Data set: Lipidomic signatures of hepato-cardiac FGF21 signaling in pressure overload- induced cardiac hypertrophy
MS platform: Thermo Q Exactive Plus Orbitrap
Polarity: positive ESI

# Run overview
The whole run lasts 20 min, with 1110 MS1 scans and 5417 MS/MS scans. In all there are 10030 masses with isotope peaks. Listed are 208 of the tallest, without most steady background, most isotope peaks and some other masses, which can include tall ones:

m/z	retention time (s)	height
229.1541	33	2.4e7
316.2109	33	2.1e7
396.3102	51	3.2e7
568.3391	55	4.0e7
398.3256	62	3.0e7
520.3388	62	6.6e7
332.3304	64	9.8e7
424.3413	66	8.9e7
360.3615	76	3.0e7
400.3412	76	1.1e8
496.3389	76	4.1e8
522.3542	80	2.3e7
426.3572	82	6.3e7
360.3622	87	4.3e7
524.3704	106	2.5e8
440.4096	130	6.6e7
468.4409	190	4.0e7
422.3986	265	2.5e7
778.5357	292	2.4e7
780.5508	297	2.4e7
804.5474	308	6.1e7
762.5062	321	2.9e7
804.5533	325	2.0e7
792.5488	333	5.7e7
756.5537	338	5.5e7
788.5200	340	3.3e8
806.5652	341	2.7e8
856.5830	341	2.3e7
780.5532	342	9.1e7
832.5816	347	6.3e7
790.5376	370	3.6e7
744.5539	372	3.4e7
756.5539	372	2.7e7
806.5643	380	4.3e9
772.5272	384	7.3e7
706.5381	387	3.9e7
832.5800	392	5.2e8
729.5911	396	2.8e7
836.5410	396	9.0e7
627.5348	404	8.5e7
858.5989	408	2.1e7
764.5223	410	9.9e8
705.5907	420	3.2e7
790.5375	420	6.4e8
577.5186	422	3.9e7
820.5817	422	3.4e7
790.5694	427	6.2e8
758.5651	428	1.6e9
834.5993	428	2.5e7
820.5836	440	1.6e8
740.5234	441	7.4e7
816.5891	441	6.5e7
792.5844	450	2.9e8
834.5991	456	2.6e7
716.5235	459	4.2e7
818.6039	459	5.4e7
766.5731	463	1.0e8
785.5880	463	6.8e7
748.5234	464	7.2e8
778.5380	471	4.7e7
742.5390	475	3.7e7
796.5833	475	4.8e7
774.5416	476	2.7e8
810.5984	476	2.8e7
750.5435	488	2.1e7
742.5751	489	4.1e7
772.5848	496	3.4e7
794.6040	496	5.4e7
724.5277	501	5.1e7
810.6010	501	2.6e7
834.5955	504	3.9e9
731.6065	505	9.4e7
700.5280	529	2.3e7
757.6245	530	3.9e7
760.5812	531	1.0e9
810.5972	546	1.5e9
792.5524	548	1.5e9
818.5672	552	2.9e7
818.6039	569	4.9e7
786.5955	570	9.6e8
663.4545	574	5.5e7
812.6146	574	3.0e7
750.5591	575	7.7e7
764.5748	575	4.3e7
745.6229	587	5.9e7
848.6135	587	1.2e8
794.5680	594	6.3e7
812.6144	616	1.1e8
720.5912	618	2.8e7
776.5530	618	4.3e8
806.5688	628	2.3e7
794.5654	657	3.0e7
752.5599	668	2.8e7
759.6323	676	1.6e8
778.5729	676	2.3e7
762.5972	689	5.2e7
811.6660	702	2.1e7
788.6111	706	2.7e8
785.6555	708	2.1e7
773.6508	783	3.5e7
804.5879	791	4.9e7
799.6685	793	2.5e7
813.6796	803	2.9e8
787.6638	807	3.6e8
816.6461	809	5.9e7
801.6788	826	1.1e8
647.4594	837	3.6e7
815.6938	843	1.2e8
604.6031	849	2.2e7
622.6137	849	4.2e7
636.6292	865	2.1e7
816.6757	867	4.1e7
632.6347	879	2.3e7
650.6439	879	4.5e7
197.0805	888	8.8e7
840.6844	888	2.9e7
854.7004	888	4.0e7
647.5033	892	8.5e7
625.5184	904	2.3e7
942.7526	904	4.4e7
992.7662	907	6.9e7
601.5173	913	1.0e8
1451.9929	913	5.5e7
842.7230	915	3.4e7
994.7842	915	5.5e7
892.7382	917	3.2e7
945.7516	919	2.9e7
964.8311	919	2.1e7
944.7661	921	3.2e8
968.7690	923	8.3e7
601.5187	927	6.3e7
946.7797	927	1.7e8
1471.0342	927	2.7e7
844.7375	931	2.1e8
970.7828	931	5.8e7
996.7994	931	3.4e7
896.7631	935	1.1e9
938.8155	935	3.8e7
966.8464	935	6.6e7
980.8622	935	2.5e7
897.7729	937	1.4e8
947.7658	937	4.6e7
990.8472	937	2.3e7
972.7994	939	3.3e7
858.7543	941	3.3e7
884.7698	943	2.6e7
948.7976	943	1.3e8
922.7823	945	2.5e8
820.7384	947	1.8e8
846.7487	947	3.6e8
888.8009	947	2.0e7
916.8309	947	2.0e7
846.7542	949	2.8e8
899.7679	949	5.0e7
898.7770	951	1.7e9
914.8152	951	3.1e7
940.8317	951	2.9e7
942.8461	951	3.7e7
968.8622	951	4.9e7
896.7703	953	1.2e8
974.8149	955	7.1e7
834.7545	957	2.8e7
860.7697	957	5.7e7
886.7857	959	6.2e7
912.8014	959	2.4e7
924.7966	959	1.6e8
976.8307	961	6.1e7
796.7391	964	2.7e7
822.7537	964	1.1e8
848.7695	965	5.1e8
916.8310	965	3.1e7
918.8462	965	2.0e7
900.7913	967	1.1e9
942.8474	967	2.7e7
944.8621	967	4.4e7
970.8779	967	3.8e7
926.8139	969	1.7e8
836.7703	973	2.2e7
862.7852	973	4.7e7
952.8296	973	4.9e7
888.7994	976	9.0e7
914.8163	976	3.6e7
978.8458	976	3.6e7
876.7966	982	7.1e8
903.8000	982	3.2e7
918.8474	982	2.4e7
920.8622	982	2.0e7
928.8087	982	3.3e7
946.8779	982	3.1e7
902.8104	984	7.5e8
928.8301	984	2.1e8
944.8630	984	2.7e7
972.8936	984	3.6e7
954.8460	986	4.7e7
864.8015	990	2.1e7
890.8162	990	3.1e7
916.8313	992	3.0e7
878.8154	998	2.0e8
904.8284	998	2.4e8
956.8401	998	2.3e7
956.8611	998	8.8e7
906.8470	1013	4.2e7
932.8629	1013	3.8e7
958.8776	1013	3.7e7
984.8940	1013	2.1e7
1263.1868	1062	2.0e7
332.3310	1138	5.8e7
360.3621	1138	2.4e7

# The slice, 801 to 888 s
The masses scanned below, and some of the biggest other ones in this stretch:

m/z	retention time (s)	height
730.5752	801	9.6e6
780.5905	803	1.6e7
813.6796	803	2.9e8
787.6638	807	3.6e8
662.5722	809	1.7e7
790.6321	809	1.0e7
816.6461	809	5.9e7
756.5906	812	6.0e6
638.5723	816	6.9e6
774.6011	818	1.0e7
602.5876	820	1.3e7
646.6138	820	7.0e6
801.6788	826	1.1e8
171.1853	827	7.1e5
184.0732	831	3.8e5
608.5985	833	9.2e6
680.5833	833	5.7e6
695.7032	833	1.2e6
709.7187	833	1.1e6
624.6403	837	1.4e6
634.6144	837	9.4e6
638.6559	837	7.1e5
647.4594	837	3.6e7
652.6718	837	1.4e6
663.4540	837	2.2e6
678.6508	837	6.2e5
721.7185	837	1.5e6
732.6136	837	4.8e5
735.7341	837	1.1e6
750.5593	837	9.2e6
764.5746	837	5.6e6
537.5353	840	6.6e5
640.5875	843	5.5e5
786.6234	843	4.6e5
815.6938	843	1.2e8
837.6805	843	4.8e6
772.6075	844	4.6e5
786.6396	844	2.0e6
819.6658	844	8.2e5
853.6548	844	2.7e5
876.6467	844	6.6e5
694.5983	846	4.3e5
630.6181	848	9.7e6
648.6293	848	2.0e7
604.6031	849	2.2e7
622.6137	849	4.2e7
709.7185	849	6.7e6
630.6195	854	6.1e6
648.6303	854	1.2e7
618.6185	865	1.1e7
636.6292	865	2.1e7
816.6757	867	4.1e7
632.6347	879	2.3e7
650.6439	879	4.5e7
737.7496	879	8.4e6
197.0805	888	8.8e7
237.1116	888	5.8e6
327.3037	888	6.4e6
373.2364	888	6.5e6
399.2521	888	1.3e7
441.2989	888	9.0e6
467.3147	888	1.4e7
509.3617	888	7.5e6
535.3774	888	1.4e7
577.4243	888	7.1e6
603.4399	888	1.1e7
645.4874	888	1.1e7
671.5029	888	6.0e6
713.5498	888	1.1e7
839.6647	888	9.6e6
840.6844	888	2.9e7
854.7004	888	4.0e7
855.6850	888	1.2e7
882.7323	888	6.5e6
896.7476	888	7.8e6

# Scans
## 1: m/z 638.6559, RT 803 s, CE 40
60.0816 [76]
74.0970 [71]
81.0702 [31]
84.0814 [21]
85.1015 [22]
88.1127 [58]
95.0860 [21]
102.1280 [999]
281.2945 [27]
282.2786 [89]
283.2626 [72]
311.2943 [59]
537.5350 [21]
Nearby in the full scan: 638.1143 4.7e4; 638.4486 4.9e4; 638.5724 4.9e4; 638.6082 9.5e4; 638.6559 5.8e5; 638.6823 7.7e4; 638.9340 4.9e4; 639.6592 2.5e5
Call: Low-mass fragments fit 102.1280 C6H16N+, 88.1127 C5H14N+, 74.0970 C4H12N+, 60.0816 C3H10N+. Tentative formulas, best first: C45H84N+ 0.20. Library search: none.

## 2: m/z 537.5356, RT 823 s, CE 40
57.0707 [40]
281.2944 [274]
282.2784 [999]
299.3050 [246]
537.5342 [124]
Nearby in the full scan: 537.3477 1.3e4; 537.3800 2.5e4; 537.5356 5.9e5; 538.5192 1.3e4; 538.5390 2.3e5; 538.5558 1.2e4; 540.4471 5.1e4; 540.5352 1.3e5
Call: [M+H]+ of C34H68N2O2; a weak lead is N-[2-(hexadecanoylamino)ethyl]hexadecanamide, CCCCCCCCCCCCCCCC(=O)NCCNC(=O)CCCCCCCCCCCCCCC or something close to it. (p = 0.51). Likely class: Fatty Acyls.
Peak assignments:
  m/z 537.5342 C34H69N2O2+ (precursor)
  m/z 299.3050 C18H39N2O+
  m/z 282.2784 C18H36NO+
  m/z 281.2944 C18H37N2+
Chance of each structure for C34H68N2O2 [M+H]+:
  N-[2-(hexadecanoylamino)ethyl]hexadecanamide, CCCCCCCCCCCCCCCC(=O)NCCNC(=O)CCCCCCCCCCCCCCC: 0.42
  2-hexyl-N-[2-(2-hexyldecanoylamino)ethyl]decanamide, CCCCCCCCC(CCCCCC)C(=O)NCCNC(=O)C(CCCCCC)CCCCCCCC: 0.04
  none of these: 0.54

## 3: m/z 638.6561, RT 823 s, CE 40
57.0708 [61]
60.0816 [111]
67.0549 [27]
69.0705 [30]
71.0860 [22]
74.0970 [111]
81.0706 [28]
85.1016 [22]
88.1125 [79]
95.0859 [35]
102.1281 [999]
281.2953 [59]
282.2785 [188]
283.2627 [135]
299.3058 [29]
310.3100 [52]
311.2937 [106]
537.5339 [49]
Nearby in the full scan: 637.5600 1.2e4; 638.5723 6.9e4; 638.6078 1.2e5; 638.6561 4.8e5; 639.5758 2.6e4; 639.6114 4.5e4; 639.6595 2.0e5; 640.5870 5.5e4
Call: Low-mass fragments fit 102.1281 C6H16N+, 88.1125 C5H14N+, 74.0970 C4H12N+, 60.0816 C3H10N+, 57.0708 C4H9+. Tentative formulas, best first: C45H84N+ 0.15. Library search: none.

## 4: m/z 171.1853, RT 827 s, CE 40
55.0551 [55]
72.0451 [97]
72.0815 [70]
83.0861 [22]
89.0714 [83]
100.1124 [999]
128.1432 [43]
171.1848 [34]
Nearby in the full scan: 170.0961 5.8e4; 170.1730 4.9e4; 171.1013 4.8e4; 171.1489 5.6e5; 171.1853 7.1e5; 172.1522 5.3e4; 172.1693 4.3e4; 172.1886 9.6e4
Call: Ion C10H23N2+, likely [M+H]+ of C10H22N2; structure open. (p = 0.89).
Peak assignments:
  m/z 171.1848 C10H23N2+ (precursor)
  m/z 128.1432 C8H18N+ (C2H5N lost)
  m/z 100.1124 C6H14N+ (C4H9N lost)
  m/z 72.0815 C4H10N+ (C6H13N lost)
  m/z 55.0551 C4H7+

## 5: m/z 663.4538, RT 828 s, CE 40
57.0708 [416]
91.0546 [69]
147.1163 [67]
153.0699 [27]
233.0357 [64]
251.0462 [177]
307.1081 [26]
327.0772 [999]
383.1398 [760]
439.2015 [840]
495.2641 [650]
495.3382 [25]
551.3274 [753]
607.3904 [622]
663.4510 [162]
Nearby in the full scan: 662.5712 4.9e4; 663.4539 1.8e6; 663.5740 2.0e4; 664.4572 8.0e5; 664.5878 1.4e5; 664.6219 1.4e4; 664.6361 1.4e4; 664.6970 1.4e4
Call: Low-mass fragments fit 91.0546 C7H7+, 57.0708 C4H9+. Formula: undetermined. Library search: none.

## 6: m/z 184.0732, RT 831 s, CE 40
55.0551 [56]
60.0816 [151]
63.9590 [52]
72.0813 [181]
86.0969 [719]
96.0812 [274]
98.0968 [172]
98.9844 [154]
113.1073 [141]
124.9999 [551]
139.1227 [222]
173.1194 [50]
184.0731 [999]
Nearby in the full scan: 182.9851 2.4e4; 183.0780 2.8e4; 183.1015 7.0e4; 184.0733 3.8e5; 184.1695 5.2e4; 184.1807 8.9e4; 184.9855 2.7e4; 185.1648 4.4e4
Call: The ion is C5H15NO4P+. (p = 1.00).
Peak assignments:
  m/z 184.0731 C5H15NO4P+ (precursor)
  m/z 124.9999 C2H6O4P+ (C3H9N lost)
  m/z 98.9844 H4O4P+ (C5H11N lost)
  m/z 86.0969 C5H12N+ (H3PO4 lost)
  m/z 72.0813 C4H10N+
  m/z 60.0816 C3H10N+
  m/z 55.0551 C4H7+
Chance of each structure for C5H14NO4P [M]+:
  Phosphocholine, C[N+](C)(C)CCOP(=O)([O-])O: 0.46
  none of these: 0.54

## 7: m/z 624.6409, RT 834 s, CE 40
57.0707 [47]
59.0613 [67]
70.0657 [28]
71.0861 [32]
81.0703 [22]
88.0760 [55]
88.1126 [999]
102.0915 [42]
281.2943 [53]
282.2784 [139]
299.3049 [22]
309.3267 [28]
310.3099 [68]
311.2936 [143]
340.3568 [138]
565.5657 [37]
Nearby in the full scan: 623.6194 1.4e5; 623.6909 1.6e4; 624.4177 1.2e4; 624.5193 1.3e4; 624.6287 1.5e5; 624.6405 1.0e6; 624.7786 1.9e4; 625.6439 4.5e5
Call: Low-mass fragments fit 88.1126 C5H14N+, 88.0760 C4H10NO+, 59.0613 C2H7N2+. Formula: undetermined. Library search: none.

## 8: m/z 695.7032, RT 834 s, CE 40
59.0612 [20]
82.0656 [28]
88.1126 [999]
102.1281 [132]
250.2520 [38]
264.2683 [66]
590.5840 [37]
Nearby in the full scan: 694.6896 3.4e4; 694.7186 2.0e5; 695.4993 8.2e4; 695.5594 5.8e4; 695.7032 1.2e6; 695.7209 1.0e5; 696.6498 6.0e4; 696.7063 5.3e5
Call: Tentative formulas, best first: C44H91N2O3+ 0.85. If right, neutral C44H90N2O3, [M+H]+. Assuming C44H91N2O3+: fragment formulas: 264.2683 C18H34N+, 102.1281 C6H16N+, 88.1126 C5H14N+. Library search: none.

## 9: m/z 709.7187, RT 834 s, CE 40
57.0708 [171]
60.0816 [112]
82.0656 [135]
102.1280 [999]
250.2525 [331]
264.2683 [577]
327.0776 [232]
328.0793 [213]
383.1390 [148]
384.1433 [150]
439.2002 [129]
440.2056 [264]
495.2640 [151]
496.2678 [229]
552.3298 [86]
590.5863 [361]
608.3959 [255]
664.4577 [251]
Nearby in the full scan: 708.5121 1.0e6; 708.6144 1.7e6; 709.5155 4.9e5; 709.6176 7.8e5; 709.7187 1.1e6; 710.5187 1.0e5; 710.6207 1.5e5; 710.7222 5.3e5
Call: Low-mass fragments fit 102.1280 C6H16N+, 82.0656 C5H8N+, 60.0816 C3H10N+, 57.0708 C4H9+. Tentative formulas, best first: C45H93N2O3+ 0.24. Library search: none. The spectrum may be mixed.

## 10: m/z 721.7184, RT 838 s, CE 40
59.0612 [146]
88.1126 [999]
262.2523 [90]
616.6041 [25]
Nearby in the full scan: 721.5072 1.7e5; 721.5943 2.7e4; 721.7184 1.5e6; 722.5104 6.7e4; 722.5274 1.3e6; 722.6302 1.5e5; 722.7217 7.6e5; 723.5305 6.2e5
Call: Low-mass fragments fit 88.1126 C5H14N+, 59.0612 C2H7N2+. Tentative formulas, best first: C46H93N2O3+ 0.35. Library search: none.

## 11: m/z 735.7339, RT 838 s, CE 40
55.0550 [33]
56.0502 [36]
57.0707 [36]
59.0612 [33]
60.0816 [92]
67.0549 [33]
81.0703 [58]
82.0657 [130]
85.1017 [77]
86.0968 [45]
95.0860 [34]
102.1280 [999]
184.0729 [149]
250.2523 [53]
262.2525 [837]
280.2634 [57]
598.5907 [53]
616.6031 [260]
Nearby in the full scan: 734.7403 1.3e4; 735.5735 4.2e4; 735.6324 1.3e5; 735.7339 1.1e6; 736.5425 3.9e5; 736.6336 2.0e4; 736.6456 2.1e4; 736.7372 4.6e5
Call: Tentatively the lipid Cer 47:2;O2 (C47H91NO3, [M+NH4]+). (p = 0.64).
Peak assignments:
  m/z 280.2634 C18H34NO+
  m/z 262.2525 C18H32N+
  m/z 250.2523 C17H32N+
  m/z 102.1280 C6H16N+
  m/z 86.0968 C5H12N+
  m/z 85.1017 C6H13+
  m/z 82.0657 C5H8N+
  m/z 81.0703 C6H9+
  m/z 60.0816 C3H10N+

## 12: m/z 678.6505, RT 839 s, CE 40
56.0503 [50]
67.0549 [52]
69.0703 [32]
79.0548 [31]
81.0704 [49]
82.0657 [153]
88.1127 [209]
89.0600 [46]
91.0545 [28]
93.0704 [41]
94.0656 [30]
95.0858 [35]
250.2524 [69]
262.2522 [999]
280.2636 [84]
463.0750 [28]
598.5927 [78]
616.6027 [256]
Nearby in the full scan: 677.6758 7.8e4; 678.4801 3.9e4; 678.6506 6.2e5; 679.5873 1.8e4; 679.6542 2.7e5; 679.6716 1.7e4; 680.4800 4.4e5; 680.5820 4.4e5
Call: Low-mass fragments fit 88.1127 C5H14N+, 82.0657 C5H8N+, 67.0549 C5H7+, 56.0503 C3H6N+. Tentative formulas, best first: C47H84NO+ 0.22. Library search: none.

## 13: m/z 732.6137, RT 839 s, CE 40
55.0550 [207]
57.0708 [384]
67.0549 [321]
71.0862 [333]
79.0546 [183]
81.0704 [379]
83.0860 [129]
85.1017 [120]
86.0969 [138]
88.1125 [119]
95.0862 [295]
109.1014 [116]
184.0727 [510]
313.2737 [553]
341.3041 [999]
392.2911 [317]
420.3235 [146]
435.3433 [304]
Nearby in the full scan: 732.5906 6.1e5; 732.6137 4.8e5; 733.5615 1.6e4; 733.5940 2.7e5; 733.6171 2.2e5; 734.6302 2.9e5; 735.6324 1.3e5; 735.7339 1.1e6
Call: Low-mass fragments fit 109.1014 C8H13+, 95.0862 C7H11+, 88.1125 C5H14N+, 86.0969 C5H12N+, 85.1017 C6H13+, 83.0860 C6H11+, 81.0704 C6H9+, 79.0546 C6H7+, 71.0862 C5H11+, 67.0549 C5H7+, 57.0708 C4H9+, 55.0550 C4H7+. Formula: undetermined. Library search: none. The spectrum may be mixed.

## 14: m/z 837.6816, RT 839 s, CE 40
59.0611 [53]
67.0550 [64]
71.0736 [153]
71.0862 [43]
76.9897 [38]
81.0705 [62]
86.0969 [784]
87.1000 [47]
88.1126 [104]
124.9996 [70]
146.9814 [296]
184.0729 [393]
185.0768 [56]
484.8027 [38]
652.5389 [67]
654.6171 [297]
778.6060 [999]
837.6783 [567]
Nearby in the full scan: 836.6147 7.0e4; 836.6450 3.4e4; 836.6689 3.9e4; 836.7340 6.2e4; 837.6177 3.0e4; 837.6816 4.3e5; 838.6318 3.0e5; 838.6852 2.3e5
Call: Low-mass fragments fit 88.1126 C5H14N+, 86.0969 C5H12N+, 81.0705 C6H9+, 67.0550 C5H7+, 59.0611 C2H7N2+. Formula: undetermined. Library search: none.

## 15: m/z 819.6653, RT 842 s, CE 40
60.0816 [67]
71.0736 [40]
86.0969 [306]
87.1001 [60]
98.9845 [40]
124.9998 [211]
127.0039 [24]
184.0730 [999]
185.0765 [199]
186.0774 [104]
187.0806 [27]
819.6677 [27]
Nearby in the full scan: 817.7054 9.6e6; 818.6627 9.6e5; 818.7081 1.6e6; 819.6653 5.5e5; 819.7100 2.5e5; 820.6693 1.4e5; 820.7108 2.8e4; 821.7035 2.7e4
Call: Low-mass fragments fit 86.0969 C5H12N+, 60.0816 C3H10N+. Formula: undetermined. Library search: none.

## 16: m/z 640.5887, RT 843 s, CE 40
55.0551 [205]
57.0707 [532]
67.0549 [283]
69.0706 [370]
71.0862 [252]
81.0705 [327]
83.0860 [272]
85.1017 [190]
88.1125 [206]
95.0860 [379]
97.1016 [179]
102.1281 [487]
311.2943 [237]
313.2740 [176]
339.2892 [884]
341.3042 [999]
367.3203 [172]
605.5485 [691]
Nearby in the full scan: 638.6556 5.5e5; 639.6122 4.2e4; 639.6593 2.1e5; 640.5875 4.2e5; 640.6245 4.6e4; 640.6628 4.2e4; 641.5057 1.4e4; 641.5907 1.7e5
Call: Tentative composition C39H78NO5+. (p = 0.87). Likely class: Glycerolipids.
Peak assignments:
  m/z 605.5485 C39H73O4+ (H2O + NH3 lost)
  m/z 367.3203 C23H43O3+
  m/z 341.3042 C21H41O3+
  m/z 339.2892 C21H39O3+
  m/z 313.2740 C19H37O3+
  m/z 311.2943 C20H39O2+
  m/z 97.1016 C7H13+
  m/z 95.0860 C7H11+
  m/z 85.1017 C6H13+
  m/z 83.0860 C6H11+
  m/z 81.0705 C6H9+
  m/z 71.0862 C5H11+
  m/z 69.0706 C5H9+
  m/z 67.0549 C5H7+
  m/z 57.0707 C4H9+
  m/z 55.0551 C4H7+

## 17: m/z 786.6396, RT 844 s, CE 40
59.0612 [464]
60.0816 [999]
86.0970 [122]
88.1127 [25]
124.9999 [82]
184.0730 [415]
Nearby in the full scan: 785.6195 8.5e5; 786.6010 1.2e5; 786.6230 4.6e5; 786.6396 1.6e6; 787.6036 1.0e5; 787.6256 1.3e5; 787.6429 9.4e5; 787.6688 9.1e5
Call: Low-mass fragments fit 86.0970 C5H12N+, 60.0816 C3H10N+, 59.0612 C2H7N2+. Formula: undetermined. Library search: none.

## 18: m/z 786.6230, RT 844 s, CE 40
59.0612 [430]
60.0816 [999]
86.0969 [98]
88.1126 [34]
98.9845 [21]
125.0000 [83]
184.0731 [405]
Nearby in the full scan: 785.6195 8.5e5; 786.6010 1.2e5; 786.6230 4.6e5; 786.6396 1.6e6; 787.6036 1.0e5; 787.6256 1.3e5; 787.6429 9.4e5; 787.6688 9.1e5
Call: Tentatively the lipid PE O-40:3 (C45H86NO7P, [M+H]+). The selected precursor is its M+2 isotope peak. (p = 0.57) The spectrum may be mixed.

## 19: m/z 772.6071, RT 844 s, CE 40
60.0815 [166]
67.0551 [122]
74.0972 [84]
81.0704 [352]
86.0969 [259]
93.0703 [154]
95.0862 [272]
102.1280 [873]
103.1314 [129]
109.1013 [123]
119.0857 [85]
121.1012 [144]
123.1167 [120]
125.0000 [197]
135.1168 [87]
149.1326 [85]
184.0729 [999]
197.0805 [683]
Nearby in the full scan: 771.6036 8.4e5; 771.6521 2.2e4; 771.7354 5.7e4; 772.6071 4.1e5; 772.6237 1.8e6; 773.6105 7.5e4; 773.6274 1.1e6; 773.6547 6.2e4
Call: Low-mass fragments fit 149.1326 C11H17+, 135.1168 C10H15+, 123.1167 C9H15+, 121.1012 C9H13+, 119.0857 C9H11+, 109.1013 C8H13+, 102.1280 C6H16N+, 95.0862 C7H11+, 93.0703 C7H9+, 86.0969 C5H12N+, 81.0704 C6H9+, 74.0972 C4H12N+, 67.0551 C5H7+, 60.0815 C3H10N+. Formula: undetermined. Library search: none. The spectrum may be mixed.

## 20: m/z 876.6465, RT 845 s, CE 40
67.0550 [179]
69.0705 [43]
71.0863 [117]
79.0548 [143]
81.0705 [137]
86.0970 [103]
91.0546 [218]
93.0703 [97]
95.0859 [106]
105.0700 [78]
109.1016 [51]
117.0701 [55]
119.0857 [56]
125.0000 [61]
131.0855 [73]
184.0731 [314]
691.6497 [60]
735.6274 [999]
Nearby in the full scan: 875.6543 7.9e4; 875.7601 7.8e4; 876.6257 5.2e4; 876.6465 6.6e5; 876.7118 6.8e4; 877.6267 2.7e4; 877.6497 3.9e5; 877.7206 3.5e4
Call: The ion is C51H91NO8P+. (p = 0.99). Likely class: Glycerophospholipids.
Peak assignments:
  m/z 184.0731 C5H15NO4P+
  m/z 131.0855 C10H11+
  m/z 125.0000 C2H6O4P+
  m/z 119.0857 C9H11+
  m/z 117.0701 C9H9+
  m/z 109.1016 C8H13+
  m/z 105.0700 C8H9+
  m/z 95.0859 C7H11+
  m/z 93.0703 C7H9+
  m/z 91.0546 C7H7+
  m/z 86.0970 C5H12N+
  m/z 81.0705 C6H9+
  m/z 79.0548 C6H7+
  m/z 71.0863 C5H11+
  m/z 69.0705 C5H9+
  m/z 67.0550 C5H7+

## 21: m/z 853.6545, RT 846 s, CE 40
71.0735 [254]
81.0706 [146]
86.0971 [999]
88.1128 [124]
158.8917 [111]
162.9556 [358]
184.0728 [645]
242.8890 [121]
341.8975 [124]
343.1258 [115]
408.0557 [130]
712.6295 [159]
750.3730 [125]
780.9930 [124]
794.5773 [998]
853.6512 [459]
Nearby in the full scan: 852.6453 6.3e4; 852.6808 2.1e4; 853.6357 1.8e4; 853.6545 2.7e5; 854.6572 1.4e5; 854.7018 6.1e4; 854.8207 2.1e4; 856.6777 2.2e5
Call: Tentative composition C49H91NO8P+. The selected precursor is its M+1 isotope peak. (p = 0.74)

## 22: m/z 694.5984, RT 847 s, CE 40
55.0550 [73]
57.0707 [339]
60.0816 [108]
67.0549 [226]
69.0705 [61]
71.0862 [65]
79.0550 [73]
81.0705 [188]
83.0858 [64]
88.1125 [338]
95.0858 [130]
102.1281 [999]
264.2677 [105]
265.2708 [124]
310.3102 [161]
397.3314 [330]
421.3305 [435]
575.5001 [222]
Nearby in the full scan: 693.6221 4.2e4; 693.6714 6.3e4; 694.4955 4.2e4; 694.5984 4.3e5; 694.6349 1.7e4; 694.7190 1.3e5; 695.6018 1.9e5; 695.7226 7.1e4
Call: The ion is C42H80NO6+. (p = 0.97). Likely class: Glycerolipids. This scan alone may not settle the call.
Peak assignments:
  m/z 421.3305 C26H45O4+
  m/z 397.3314 C24H45O4+
  m/z 310.3102 C20H40NO+
  m/z 264.2677 C18H34N+
  m/z 95.0858 C7H11+
  m/z 83.0858 C6H11+
  m/z 81.0705 C6H9+
  m/z 79.0550 C6H7+
  m/z 71.0862 C5H11+
  m/z 69.0705 C5H9+
  m/z 67.0549 C5H7+
  m/z 57.0707 C4H9+
  m/z 55.0550 C4H7+

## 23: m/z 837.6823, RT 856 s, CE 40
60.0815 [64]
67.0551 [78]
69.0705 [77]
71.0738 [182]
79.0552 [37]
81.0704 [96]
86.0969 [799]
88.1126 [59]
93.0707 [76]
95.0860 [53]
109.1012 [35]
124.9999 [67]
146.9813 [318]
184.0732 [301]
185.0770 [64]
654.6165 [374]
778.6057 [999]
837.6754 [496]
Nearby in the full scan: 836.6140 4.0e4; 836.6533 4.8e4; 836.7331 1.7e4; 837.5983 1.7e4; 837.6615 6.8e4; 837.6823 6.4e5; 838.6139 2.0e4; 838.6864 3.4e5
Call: Tentative composition C47H95N2NaO6P+. (p = 0.88). Likely class: Sphingolipids.
Peak assignments:
  m/z 837.6754 C47H95N2NaO6P+ (precursor)
  m/z 95.0860 C7H11+
  m/z 93.0707 C7H9+
  m/z 88.1126 C5H14N+
  m/z 86.0969 C5H12N+
  m/z 81.0704 C6H9+
  m/z 69.0705 C5H9+
  m/z 67.0551 C5H7+
  m/z 60.0815 C3H10N+

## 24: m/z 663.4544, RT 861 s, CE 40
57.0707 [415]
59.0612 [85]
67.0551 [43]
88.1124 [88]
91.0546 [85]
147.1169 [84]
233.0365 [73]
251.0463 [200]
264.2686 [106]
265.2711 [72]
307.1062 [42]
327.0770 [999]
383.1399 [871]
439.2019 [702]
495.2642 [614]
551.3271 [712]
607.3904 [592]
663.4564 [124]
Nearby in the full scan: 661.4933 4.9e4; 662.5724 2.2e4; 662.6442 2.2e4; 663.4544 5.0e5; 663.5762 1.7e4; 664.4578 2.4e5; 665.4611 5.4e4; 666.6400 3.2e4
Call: Low-mass fragments fit 147.1169 C11H15+, 91.0546 C7H7+, 88.1124 C5H14N+, 59.0612 C2H7N2+, 57.0707 C4H9+. Formula: undetermined. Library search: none.

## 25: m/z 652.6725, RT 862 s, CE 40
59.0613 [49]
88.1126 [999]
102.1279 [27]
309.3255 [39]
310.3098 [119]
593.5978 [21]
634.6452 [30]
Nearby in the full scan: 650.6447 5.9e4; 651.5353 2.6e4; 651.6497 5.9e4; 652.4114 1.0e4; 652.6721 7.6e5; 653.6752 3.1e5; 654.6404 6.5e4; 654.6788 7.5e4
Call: Low-mass fragments fit 88.1126 C5H14N+. Tentative formulas, best first: C46H86N+ 0.51. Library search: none.

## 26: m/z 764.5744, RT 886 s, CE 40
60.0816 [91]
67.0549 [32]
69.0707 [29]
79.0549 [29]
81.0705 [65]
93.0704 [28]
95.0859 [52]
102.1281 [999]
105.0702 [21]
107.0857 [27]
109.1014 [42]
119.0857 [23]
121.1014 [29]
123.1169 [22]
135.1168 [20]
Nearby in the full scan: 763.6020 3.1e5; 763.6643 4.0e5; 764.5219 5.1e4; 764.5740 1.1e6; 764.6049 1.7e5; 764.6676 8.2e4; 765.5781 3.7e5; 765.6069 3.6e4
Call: Low-mass fragments fit 102.1281 C6H16N+, 95.0859 C7H11+, 81.0705 C6H9+, 60.0816 C3H10N+. Formula: undetermined. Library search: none.

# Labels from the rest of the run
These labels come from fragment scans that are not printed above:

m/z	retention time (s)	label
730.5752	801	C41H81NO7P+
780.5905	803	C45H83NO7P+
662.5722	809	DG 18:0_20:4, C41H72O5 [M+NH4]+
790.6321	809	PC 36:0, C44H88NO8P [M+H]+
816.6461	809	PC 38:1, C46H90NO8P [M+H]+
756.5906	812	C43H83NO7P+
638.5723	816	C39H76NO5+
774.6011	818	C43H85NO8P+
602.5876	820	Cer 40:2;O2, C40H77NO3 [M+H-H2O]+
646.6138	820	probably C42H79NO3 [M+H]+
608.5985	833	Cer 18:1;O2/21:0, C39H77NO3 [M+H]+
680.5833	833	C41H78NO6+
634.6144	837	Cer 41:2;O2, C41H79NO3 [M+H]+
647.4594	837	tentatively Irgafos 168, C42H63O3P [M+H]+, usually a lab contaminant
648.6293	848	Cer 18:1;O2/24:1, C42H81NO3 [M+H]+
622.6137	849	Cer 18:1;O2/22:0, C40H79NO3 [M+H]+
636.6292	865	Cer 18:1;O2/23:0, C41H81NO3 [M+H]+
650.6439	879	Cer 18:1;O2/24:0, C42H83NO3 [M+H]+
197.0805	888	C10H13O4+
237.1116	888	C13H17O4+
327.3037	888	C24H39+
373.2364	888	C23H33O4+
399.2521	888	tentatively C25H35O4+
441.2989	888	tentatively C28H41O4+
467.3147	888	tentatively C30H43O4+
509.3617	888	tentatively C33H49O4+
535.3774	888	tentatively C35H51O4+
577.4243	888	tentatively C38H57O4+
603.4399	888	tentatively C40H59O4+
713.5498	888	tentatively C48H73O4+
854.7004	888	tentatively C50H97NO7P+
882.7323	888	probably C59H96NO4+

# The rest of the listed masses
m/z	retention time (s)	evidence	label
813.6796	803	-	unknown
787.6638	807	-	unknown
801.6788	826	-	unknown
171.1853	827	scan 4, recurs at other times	probably C10H22N2 [M+H]+ (perhaps background, or a peak's tail)
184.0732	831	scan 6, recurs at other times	C5H15NO4P+ (perhaps background, or a peak's tail)
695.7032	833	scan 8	unknown
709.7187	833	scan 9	unknown
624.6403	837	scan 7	unknown
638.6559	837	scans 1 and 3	unknown
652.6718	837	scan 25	unknown
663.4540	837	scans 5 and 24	unknown
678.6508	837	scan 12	unknown
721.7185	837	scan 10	unknown
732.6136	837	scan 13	unknown
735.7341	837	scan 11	tentatively Cer 47:2;O2, C47H91NO3 [M+NH4]+
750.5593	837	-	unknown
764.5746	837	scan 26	unknown
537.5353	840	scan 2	tentatively N-[2-(hexadecanoylamino)ethyl]hexadecanamide or an isomer, C34H68N2O2 [M+H]+, usually a lab contaminant
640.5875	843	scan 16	tentatively C39H78NO5+
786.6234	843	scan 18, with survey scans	probably an isotope peak of 785.6198
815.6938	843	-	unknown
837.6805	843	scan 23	tentatively C47H95N2NaO6P+
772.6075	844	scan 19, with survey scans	probably an isotope peak of 771.6035
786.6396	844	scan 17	unknown
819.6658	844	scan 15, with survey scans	probably an isotope peak of 818.6630
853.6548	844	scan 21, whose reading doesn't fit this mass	unknown
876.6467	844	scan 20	C51H91NO8P+
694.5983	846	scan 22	probably C42H80NO6+
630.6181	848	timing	probably [M+H-H2O]+ of the molecule that gives 648.6293 (Cer 18:1;O2/24:1)
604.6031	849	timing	probably [M+H-H2O]+ of the molecule that gives 622.6137 (Cer 18:1;O2/22:0)
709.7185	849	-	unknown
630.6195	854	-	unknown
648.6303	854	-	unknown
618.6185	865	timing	probably [M+H-H2O]+ of the molecule that gives 636.6292 (Cer 18:1;O2/23:0)
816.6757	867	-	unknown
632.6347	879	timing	probably [M+H-H2O]+ of the molecule that gives 650.6439 (Cer 18:1;O2/24:0)
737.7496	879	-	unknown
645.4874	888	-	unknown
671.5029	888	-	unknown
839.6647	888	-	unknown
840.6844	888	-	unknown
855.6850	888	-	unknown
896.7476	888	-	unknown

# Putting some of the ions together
- At 848 s, 2 masses probably come from one molecule, Cer 18:1;O2/24:1 (C42H81NO3): 648.6293 [M+H]+ and 630.6181 [M+H-H2O]+.
- At 849 s, 2 masses probably come from one molecule, Cer 18:1;O2/22:0 (C40H79NO3): 622.6137 [M+H]+ and 604.6031 [M+H-H2O]+.
- At 865 s, 2 masses probably come from one molecule, Cer 18:1;O2/23:0 (C41H81NO3): 636.6292 [M+H]+ and 618.6185 [M+H-H2O]+.
- At 879 s, 2 masses probably come from one molecule, Cer 18:1;O2/24:0 (C42H83NO3): 650.6439 [M+H]+ and 632.6347 [M+H-H2O]+.